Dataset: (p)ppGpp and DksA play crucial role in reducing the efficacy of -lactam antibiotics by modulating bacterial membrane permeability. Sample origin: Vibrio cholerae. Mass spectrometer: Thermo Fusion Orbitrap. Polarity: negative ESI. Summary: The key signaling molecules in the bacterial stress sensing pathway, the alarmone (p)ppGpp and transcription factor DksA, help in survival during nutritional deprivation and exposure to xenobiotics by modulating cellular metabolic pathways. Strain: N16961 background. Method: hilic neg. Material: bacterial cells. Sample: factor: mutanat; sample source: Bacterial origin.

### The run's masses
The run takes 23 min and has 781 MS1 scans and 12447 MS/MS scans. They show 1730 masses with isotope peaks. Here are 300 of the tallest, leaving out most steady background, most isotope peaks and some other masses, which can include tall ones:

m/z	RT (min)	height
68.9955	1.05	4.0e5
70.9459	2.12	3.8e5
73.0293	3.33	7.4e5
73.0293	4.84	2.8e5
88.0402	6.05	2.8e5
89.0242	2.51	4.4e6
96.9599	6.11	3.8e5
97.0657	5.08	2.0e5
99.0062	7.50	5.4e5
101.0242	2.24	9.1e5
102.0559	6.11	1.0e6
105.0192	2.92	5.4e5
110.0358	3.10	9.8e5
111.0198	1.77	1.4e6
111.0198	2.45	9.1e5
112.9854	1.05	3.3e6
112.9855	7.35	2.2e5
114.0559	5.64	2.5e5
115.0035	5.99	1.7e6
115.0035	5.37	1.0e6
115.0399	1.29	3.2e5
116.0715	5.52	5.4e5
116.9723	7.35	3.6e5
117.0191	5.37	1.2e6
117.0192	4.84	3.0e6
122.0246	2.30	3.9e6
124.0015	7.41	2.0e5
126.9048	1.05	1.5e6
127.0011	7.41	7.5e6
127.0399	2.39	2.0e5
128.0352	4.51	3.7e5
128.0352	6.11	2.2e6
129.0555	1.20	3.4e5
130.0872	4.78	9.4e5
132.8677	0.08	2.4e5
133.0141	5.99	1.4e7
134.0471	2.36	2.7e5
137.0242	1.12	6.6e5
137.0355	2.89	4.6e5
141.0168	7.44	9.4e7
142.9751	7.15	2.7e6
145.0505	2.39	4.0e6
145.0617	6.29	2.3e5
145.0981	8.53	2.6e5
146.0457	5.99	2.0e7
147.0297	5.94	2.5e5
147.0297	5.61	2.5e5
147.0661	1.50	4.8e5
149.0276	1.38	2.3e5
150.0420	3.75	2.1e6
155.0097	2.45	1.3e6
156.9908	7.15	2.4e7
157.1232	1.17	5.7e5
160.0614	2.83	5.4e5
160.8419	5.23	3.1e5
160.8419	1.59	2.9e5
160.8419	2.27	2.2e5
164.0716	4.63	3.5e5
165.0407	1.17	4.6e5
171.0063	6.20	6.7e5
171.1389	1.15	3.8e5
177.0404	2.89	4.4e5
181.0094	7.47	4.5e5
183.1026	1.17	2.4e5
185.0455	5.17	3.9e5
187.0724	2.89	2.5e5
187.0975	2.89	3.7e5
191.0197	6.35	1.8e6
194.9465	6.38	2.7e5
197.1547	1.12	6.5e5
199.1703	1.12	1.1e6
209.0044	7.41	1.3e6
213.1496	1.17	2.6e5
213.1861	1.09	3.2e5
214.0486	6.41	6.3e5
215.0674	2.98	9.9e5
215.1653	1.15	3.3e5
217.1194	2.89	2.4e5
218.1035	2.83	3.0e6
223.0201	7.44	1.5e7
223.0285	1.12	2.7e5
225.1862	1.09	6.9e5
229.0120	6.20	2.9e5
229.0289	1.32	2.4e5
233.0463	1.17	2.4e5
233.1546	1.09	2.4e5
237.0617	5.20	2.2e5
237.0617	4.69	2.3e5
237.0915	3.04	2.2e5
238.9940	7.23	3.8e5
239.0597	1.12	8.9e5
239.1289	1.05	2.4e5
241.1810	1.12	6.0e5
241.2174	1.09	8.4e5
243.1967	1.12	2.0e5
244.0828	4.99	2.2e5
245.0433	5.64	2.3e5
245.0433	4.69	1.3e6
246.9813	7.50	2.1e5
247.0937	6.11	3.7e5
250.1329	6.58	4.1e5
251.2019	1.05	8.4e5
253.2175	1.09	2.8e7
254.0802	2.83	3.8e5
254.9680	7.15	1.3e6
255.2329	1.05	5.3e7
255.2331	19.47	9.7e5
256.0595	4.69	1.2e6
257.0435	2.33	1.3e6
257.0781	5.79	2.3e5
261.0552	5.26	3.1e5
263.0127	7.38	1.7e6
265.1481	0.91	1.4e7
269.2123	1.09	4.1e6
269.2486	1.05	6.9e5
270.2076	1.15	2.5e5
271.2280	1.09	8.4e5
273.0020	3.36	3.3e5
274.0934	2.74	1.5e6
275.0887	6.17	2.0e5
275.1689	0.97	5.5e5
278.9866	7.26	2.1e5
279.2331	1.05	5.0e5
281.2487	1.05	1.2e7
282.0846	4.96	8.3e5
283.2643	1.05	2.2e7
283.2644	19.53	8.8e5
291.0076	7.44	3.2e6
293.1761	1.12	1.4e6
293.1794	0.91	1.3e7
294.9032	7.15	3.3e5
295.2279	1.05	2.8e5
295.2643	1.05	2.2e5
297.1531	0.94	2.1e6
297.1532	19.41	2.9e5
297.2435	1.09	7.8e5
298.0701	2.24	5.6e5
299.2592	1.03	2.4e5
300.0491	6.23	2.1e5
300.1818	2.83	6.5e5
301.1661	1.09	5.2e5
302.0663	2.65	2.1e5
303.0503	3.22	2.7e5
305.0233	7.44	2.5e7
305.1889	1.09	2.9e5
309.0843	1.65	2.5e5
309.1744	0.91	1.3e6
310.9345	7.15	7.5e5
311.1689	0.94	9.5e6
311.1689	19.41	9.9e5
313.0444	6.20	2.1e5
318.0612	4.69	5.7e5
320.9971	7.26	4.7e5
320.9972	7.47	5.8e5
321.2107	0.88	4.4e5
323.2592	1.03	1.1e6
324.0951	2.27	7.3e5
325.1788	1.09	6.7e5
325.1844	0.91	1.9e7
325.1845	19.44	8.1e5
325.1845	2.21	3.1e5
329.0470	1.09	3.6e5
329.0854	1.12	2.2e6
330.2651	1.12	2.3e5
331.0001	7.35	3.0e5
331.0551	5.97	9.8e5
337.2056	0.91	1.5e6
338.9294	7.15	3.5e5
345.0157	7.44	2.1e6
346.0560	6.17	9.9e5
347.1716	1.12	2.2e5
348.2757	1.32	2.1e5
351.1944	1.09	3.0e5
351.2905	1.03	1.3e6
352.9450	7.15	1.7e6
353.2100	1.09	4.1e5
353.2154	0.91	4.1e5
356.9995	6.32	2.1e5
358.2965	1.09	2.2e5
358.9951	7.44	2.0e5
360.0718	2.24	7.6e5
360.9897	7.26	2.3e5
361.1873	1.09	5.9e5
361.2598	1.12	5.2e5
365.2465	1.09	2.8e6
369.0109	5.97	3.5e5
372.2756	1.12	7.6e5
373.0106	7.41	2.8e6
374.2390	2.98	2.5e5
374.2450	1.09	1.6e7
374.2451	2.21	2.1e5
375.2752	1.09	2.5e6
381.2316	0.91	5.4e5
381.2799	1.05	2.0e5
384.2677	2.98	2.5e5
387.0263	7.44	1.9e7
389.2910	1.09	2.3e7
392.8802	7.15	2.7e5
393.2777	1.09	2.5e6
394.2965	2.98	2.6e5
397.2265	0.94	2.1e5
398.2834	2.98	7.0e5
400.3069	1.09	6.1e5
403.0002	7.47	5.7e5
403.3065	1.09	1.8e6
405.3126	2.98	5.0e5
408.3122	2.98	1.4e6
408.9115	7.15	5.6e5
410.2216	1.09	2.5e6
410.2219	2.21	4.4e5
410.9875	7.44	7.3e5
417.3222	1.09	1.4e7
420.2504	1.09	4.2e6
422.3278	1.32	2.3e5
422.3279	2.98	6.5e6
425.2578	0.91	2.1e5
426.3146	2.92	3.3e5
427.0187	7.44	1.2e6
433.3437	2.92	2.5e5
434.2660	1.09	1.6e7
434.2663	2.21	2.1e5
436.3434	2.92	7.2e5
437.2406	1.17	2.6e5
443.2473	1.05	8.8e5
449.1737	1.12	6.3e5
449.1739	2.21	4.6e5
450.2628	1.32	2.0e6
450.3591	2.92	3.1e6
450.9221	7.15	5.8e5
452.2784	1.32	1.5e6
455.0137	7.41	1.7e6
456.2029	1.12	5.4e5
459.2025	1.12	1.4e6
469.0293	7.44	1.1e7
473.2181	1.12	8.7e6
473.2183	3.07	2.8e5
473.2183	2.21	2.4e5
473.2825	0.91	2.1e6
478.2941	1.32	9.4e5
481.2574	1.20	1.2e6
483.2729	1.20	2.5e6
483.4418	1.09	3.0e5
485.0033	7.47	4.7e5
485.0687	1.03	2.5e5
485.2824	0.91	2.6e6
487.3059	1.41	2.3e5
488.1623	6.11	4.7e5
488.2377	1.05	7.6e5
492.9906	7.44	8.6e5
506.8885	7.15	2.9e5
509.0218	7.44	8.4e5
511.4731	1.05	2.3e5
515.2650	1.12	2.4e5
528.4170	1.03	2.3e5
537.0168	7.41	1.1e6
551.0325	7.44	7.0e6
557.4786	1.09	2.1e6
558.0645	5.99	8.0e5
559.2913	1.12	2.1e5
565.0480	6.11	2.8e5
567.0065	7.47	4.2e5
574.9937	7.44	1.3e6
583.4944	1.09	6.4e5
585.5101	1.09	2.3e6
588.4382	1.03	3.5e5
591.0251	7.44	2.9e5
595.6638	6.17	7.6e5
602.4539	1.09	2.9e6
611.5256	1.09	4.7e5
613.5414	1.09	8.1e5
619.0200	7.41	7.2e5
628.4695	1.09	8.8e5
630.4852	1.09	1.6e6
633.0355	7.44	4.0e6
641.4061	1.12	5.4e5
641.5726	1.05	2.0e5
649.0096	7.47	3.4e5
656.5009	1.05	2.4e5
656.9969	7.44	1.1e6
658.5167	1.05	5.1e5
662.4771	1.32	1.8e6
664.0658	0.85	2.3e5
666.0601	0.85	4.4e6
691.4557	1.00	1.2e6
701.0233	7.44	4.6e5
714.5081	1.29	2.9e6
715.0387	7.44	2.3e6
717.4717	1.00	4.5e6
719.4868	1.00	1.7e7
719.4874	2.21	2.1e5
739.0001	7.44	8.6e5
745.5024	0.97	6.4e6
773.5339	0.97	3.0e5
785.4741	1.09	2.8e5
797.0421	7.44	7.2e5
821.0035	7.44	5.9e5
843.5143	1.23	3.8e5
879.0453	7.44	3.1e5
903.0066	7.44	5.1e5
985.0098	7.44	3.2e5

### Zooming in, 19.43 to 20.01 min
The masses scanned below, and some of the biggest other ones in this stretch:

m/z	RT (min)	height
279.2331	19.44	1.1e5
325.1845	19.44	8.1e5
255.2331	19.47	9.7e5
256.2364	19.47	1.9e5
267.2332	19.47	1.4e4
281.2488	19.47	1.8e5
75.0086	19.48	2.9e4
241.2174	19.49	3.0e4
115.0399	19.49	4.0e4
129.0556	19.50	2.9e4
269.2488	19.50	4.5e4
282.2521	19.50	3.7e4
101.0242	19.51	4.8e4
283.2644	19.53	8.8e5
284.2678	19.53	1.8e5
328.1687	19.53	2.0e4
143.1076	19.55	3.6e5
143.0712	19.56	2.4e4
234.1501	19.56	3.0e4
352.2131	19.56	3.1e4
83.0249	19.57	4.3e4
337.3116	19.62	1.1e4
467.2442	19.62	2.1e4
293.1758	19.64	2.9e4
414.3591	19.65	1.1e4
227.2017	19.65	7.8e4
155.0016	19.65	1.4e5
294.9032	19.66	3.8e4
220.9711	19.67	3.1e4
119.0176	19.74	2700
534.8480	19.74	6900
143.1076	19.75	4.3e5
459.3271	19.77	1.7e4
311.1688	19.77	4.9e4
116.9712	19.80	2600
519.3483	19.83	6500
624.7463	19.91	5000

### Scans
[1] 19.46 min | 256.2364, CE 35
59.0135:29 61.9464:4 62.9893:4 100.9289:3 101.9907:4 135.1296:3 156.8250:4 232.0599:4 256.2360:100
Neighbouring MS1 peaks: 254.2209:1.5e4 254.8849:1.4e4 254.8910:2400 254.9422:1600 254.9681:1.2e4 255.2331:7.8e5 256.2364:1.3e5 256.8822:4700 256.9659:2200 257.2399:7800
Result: Likely formula C16H32O2 ([M-H]-, ion C16H31O2-). The selected precursor is its M+1 isotope peak. Estimated probability 0.72.

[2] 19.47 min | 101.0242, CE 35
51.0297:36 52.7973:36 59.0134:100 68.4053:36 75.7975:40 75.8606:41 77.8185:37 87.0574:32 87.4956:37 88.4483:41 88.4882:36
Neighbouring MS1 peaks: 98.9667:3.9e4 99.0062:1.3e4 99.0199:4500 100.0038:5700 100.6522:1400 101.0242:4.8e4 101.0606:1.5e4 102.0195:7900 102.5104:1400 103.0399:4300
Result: Ion formula C4H5O3-; adduct and structure open. A better scan would help confirm this. Much of the strong signal is not assigned to this ion.

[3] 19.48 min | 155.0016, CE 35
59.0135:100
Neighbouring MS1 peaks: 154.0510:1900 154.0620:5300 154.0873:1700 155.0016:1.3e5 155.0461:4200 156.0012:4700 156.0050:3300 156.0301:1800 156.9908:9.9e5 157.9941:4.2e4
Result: Ion formula probably C3H7O5S-. The call may need more than this one scan. Estimated probability 0.79.
Peak formulas, by exact mass:
59.0135 C2H3O2- loss of CH4O3S
Structure candidates for C3H8O5S [M-H]-, most likely first:
LLQ, O=S(=O)(O)CC(O)CO, p=45%
2,2-dihydroxypropane-1-sulfonic acid, CC(O)(O)CS(=O)(=O)O, p=3%
other, p=52%

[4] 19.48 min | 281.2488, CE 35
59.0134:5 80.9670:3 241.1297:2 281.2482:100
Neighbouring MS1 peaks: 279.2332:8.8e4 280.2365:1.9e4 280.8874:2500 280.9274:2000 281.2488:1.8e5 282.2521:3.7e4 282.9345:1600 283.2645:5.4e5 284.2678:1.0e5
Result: Ion formula probably C18H33O2-. Estimated probability 0.85.
Peak formulas, by exact mass:
59.0134 C2H3O2-
281.2482 precursor

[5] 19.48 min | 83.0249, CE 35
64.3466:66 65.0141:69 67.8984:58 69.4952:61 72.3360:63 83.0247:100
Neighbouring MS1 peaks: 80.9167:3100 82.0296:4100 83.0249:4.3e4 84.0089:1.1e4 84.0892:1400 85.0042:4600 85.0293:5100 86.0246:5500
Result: Ion formula probably C3H3N2O-. A better scan would help confirm this. Much of the strong signal is not assigned to this ion.

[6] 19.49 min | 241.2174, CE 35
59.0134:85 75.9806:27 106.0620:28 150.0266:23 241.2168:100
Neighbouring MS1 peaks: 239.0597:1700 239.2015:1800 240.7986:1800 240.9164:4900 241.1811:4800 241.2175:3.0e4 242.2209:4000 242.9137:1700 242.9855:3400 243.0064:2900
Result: Likely formula C15H30O2 ([M-H]-, ion C15H29O2-). Estimated probability 0.78.
Peak formulas, by exact mass:
59.0134 C2H3O2-
241.2168 precursor

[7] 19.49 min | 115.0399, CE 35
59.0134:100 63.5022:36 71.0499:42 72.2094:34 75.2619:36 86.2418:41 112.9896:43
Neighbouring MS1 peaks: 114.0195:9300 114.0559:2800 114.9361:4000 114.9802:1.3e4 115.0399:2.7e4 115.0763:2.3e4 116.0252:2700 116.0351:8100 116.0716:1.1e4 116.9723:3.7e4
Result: Likely formula C5H8O3 ([M-H]-, ion C5H7O3-). Much of the strong signal is not assigned to this ion. The spectrum may be mixed.

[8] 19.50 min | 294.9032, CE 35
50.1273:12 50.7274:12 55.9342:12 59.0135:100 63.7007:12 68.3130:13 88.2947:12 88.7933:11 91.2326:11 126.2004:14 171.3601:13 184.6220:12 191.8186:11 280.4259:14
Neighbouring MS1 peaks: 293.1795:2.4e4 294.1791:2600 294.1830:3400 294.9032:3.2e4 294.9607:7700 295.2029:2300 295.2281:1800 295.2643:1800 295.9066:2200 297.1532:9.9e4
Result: Reads as salt cluster ion (C4H6O8ClK2-). A better scan would help confirm this. Estimated probability 0.94.

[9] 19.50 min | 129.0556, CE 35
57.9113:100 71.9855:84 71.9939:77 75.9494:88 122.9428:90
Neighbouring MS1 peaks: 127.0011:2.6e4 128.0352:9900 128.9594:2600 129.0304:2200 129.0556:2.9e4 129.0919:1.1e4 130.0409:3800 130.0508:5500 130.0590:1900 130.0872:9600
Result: Ion formula C6H9O3-; adduct and structure open. A better scan would help confirm this. Much of the strong signal is not assigned to this ion.

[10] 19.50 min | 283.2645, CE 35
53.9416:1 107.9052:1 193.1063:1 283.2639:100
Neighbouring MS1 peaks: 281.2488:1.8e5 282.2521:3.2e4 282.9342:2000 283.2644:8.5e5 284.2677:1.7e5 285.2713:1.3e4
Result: Ion formula probably C18H35O2-.

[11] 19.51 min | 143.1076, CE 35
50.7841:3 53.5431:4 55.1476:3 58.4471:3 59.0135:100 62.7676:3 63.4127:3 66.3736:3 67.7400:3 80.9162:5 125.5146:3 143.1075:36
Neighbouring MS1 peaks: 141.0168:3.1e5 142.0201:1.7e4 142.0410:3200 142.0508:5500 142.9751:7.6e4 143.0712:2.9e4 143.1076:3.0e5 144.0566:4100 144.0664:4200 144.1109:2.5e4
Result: Likely formula C8H16O2 ([M-H]-, ion C8H15O2-). Estimated probability 0.85.
Peak formulas, by exact mass:
59.0135 C2H3O2- loss of C6H12
143.1075 precursor
Structure candidates for C8H16O2 [M-H]-, most likely first:
octanoate, CCCCCCCC(=O)O, p=27%
Hexyl acetate, CCCCCCOC(C)=O, p=6%
other, p=67%

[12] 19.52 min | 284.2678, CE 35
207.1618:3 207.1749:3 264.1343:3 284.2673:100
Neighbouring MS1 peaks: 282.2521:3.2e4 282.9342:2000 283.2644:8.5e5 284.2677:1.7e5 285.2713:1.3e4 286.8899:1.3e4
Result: Ion formula probably C18H35O2-. The selected precursor is its M+1 isotope peak.

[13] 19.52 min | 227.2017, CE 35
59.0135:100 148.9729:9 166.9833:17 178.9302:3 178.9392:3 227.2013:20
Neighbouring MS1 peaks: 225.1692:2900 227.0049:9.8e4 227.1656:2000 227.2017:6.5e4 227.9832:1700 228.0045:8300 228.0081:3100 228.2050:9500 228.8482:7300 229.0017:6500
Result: Likely formula C14H28O2 ([M-H]-, ion C14H27O2-). Estimated probability 0.94.
Peak formulas, by exact mass:
59.0135 C2H3O2-
227.2013 precursor
Structure candidates for C14H28O2 [M-H]-, most likely first:
Dodecyl acetate, CCCCCCCCCCCCOC(C)=O, p=11%
Myristic acid, CCCCCCCCCCCCCC(=O)O, p=10%
other, p=79%

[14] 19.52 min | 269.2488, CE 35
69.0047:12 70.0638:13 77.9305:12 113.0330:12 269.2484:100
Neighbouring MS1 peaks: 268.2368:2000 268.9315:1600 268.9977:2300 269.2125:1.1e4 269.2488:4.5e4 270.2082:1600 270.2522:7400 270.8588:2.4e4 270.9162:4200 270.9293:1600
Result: Ion formula probably C17H33O2-.

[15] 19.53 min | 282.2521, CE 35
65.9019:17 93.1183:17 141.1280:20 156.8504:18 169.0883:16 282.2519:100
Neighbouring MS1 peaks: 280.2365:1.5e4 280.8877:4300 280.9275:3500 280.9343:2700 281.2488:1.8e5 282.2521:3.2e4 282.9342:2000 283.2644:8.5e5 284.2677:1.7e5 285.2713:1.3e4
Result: Ion formula probably C18H33O2-. The selected precursor is its M+1 isotope peak.

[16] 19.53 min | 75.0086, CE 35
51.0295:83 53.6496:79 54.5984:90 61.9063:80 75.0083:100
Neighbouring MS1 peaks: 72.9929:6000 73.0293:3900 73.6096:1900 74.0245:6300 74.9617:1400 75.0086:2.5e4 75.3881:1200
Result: Ion formula probably C2H3O3-. Possibly formed in the source. Much of the strong signal is not assigned to this ion.

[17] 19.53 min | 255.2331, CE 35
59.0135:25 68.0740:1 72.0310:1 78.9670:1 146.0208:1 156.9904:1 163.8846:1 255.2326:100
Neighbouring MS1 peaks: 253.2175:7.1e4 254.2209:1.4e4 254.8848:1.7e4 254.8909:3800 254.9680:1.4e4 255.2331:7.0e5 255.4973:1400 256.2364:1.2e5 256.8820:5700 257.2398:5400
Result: Ion formula C16H31O2-; adduct and structure open. Estimated probability 0.95.
Peak formulas, by exact mass:
59.0135 C2H3O2-
255.2326 precursor
Structure candidates for C16H32O2 [M-H]-, most likely first:
tetradecan-2-yl acetate, CCCCCCCCCCCCC(C)OC(C)=O, p=8%
Tetradecyl acetate, CCCCCCCCCCCCCCOC(C)=O, p=5%
tetradecan-6-yl acetate, CCCCCCCCC(CCCCC)OC(C)=O, p=4%
tetradecan-7-yl acetate, CCCCCCCC(CCCCCC)OC(C)=O, p=4%
other, p=79%

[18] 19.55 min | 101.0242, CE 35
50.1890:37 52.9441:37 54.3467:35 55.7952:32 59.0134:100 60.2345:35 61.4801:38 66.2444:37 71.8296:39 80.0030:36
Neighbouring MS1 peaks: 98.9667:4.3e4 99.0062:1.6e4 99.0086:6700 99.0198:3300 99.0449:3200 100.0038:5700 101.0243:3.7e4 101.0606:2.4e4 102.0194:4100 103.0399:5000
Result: Ion formula C4H5O3-; adduct and structure open. A better scan would help confirm this. Much of the strong signal is not assigned to this ion.

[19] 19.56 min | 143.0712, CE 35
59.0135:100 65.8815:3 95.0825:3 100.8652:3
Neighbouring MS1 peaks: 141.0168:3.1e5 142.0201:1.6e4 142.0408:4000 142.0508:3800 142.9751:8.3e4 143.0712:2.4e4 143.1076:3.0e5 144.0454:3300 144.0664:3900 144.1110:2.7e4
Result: Likely formula C7H12O3 ([M-H]-, ion C7H11O3-). A better scan would help confirm this. Estimated probability 0.83. The spectrum may be mixed.
Peak formulas, by exact mass:
59.0135 C2H3O2- loss of C5H8O

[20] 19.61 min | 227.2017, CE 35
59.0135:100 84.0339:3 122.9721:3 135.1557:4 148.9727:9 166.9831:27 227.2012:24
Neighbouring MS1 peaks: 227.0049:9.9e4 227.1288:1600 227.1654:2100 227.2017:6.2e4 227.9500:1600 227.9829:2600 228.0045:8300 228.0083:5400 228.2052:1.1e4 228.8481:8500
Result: Likely formula C14H28O2 ([M-H]-, ion C14H27O2-). Estimated probability 0.94.
Peak formulas, by exact mass:
59.0135 C2H3O2-
227.2012 precursor
Structure candidates for C14H28O2 [M-H]-, most likely first:
Dodecyl acetate, CCCCCCCCCCCCOC(C)=O, p=11%
Myristic acid, CCCCCCCCCCCCCC(=O)O, p=10%
other, p=79%

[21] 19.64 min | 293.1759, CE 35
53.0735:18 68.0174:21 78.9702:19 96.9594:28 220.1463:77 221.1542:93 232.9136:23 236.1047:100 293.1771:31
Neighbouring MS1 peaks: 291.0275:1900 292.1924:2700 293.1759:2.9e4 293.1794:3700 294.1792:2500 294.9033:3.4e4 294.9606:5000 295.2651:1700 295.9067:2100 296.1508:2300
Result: Ion formula C17H25O4-; adduct and structure open. Estimated probability 1.00.
Peak formulas, by exact mass:
220.1463 C14H20O2-•
221.1542 C14H21O2- loss of C3H4O2
236.1047 C13H16O4-•
293.1771 precursor

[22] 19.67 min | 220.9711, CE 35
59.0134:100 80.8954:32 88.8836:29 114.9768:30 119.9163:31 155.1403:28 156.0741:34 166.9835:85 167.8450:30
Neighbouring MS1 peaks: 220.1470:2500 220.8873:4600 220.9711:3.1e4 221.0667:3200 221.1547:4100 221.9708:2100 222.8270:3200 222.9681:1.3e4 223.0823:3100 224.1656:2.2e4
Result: Likely inorganic or metal-containing ion. Estimated probability 0.65.

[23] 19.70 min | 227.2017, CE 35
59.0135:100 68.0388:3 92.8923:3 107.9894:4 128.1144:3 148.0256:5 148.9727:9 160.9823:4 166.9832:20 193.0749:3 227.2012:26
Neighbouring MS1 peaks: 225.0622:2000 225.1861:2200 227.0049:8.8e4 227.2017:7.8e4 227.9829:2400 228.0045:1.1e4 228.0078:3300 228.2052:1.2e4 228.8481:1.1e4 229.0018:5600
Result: Likely formula C14H28O2 ([M-H]-, ion C14H27O2-). Estimated probability 0.93.
Peak formulas, by exact mass:
59.0135 C2H3O2-
227.2012 precursor
Structure candidates for C14H28O2 [M-H]-, most likely first:
Dodecyl acetate, CCCCCCCCCCCCOC(C)=O, p=11%
Myristic acid, CCCCCCCCCCCCCC(=O)O, p=10%
other, p=79%

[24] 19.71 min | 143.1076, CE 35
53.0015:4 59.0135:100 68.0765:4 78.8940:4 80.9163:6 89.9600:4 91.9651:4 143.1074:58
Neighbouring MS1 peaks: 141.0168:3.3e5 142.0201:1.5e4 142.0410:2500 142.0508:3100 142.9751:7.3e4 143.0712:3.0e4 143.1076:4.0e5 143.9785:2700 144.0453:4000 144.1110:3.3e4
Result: Likely formula C8H16O2 ([M-H]-, ion C8H15O2-). Estimated probability 0.95.
Peak formulas, by exact mass:
59.0135 C2H3O2- loss of C6H12
143.1074 precursor
Structure candidates for C8H16O2 [M-H]-, most likely first:
Hexyl acetate, CCCCCCOC(C)=O, p=15%
other, p=85%

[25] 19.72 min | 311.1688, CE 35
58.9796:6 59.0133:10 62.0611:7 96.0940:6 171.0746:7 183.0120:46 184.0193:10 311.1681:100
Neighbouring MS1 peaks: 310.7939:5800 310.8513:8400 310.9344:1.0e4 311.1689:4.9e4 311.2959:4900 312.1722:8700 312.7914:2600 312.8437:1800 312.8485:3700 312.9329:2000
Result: Likely formula C17H28O3S ([M-H]-, ion C17H27O3S-). Estimated probability 0.92. Likely class: Benzene and substituted derivatives.
Peak formulas, by exact mass:
59.0133 C2H3O2-
183.0120 C8H7O3S-
184.0193 C8H8O3S-•
311.1681 precursor
Structure candidates for C17H28O3S [M-H]-, most likely first:
4-undecan-3-ylbenzenesulfonic acid, CCCCCCCCC(CC)c1ccc(S(=O)(=O)O)cc1, p=13%
4-undecan-6-ylbenzenesulfonic acid, CCCCCC(CCCCC)c1ccc(S(=O)(=O)O)cc1, p=11%
C11-LAS, CCCCCCC(CCCC)c1ccc(S(=O)(=O)O)cc1, p=7%
4-undecan-2-ylbenzenesulfonic acid, CCCCCCCCCC(C)c1ccc(S(=O)(=O)O)cc1, p=7%
other, p=62%

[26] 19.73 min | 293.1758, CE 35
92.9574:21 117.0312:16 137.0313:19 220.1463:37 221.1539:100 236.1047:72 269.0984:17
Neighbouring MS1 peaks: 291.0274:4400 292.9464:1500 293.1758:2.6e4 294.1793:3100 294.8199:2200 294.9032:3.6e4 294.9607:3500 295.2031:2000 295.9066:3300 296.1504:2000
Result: Ion formula C17H25O4-; adduct and structure open. Estimated probability 1.00.
Peak formulas, by exact mass:
220.1463 C14H20O2-•
221.1539 C14H21O2- loss of C3H4O2
236.1047 C13H16O4-•

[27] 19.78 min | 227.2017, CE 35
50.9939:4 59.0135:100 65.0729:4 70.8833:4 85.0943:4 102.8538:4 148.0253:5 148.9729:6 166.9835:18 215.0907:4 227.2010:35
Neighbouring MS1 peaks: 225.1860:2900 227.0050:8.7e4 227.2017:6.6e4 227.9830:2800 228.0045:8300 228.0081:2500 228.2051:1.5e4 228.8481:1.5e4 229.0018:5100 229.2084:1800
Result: Likely formula C14H28O2 ([M-H]-, ion C14H27O2-). Estimated probability 0.93. Likely class: Fatty Acyls.
Peak formulas, by exact mass:
59.0135 C2H3O2-
227.2010 precursor
Structure candidates for C14H28O2 [M-H]-, most likely first:
Dodecyl acetate, CCCCCCCCCCCCOC(C)=O, p=11%
Myristic acid, CCCCCCCCCCCCCC(=O)O, p=10%
other, p=79%

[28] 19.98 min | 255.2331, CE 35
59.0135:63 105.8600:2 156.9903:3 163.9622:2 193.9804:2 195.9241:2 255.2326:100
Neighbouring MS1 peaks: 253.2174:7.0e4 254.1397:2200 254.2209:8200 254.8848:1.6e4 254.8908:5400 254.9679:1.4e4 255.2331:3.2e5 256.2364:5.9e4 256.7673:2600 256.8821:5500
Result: Ion formula C16H31O2-; adduct and structure open. Estimated probability 0.94.
Peak formulas, by exact mass:
59.0135 C2H3O2-
255.2326 precursor
Structure candidates for C16H32O2 [M-H]-, most likely first:
tetradecan-2-yl acetate, CCCCCCCCCCCCC(C)OC(C)=O, p=8%
Tetradecyl acetate, CCCCCCCCCCCCCCOC(C)=O, p=6%
tetradecan-6-yl acetate, CCCCCCCCC(CCCCC)OC(C)=O, p=5%
tetradecan-7-yl acetate, CCCCCCCC(CCCCCC)OC(C)=O, p=4%
other, p=77%

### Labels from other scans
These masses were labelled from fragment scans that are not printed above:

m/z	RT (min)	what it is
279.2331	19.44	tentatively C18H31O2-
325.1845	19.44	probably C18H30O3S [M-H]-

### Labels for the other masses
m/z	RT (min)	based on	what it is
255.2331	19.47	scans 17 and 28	C16H31O2-
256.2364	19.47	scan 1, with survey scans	probably an isotope peak of 255.2331
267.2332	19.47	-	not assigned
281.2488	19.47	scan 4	tentatively C18H33O2-
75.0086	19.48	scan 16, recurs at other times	tentatively C2H3O3- (the spectrum may be mixed) (perhaps background, or a peak's tail)
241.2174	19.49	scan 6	probably C15H30O2 [M-H]-
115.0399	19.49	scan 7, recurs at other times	probably C5H8O3 [M-H]- (the spectrum may be mixed) (perhaps background, or a peak's tail)
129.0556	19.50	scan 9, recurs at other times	probably C6H9O3- (the spectrum may be mixed) (perhaps background, or a peak's tail)
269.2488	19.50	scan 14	tentatively C17H33O2-
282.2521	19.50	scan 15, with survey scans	probably an isotope peak of 281.2488
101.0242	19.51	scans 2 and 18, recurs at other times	probably C4H5O3- (the spectrum may be mixed) (perhaps background, or a peak's tail)
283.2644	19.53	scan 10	tentatively C18H35O2-
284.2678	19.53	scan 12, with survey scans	probably an isotope peak of 283.2644
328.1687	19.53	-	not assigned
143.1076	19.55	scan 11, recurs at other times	probably C8H16O2 [M-H]- (perhaps background, or a peak's tail)
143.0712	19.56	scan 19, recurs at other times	probably C7H12O3 [M-H]- (the spectrum may be mixed) (perhaps background, or a peak's tail)
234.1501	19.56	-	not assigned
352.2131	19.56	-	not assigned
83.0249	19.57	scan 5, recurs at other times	tentatively C3H3N2O- (the spectrum may be mixed) (perhaps background, or a peak's tail)
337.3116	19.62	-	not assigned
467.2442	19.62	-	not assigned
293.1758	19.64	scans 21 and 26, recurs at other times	C17H25O4- (perhaps background, or a peak's tail)
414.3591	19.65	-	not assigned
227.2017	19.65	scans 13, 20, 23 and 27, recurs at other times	probably C14H28O2 [M-H]- (perhaps background, or a peak's tail)
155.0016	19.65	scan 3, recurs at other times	tentatively C3H7O5S- (perhaps background, or a peak's tail)
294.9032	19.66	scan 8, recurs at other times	probably a salt cluster ion (perhaps background, or a peak's tail)
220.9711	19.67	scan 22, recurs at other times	probably an inorganic or metal-containing ion (perhaps background, or a peak's tail)
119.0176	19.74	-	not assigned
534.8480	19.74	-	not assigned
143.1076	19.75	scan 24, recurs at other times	probably C8H16O2 [M-H]- (perhaps background, or a peak's tail)
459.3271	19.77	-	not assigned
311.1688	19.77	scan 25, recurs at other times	probably C17H28O3S [M-H]- (perhaps background, or a peak's tail)
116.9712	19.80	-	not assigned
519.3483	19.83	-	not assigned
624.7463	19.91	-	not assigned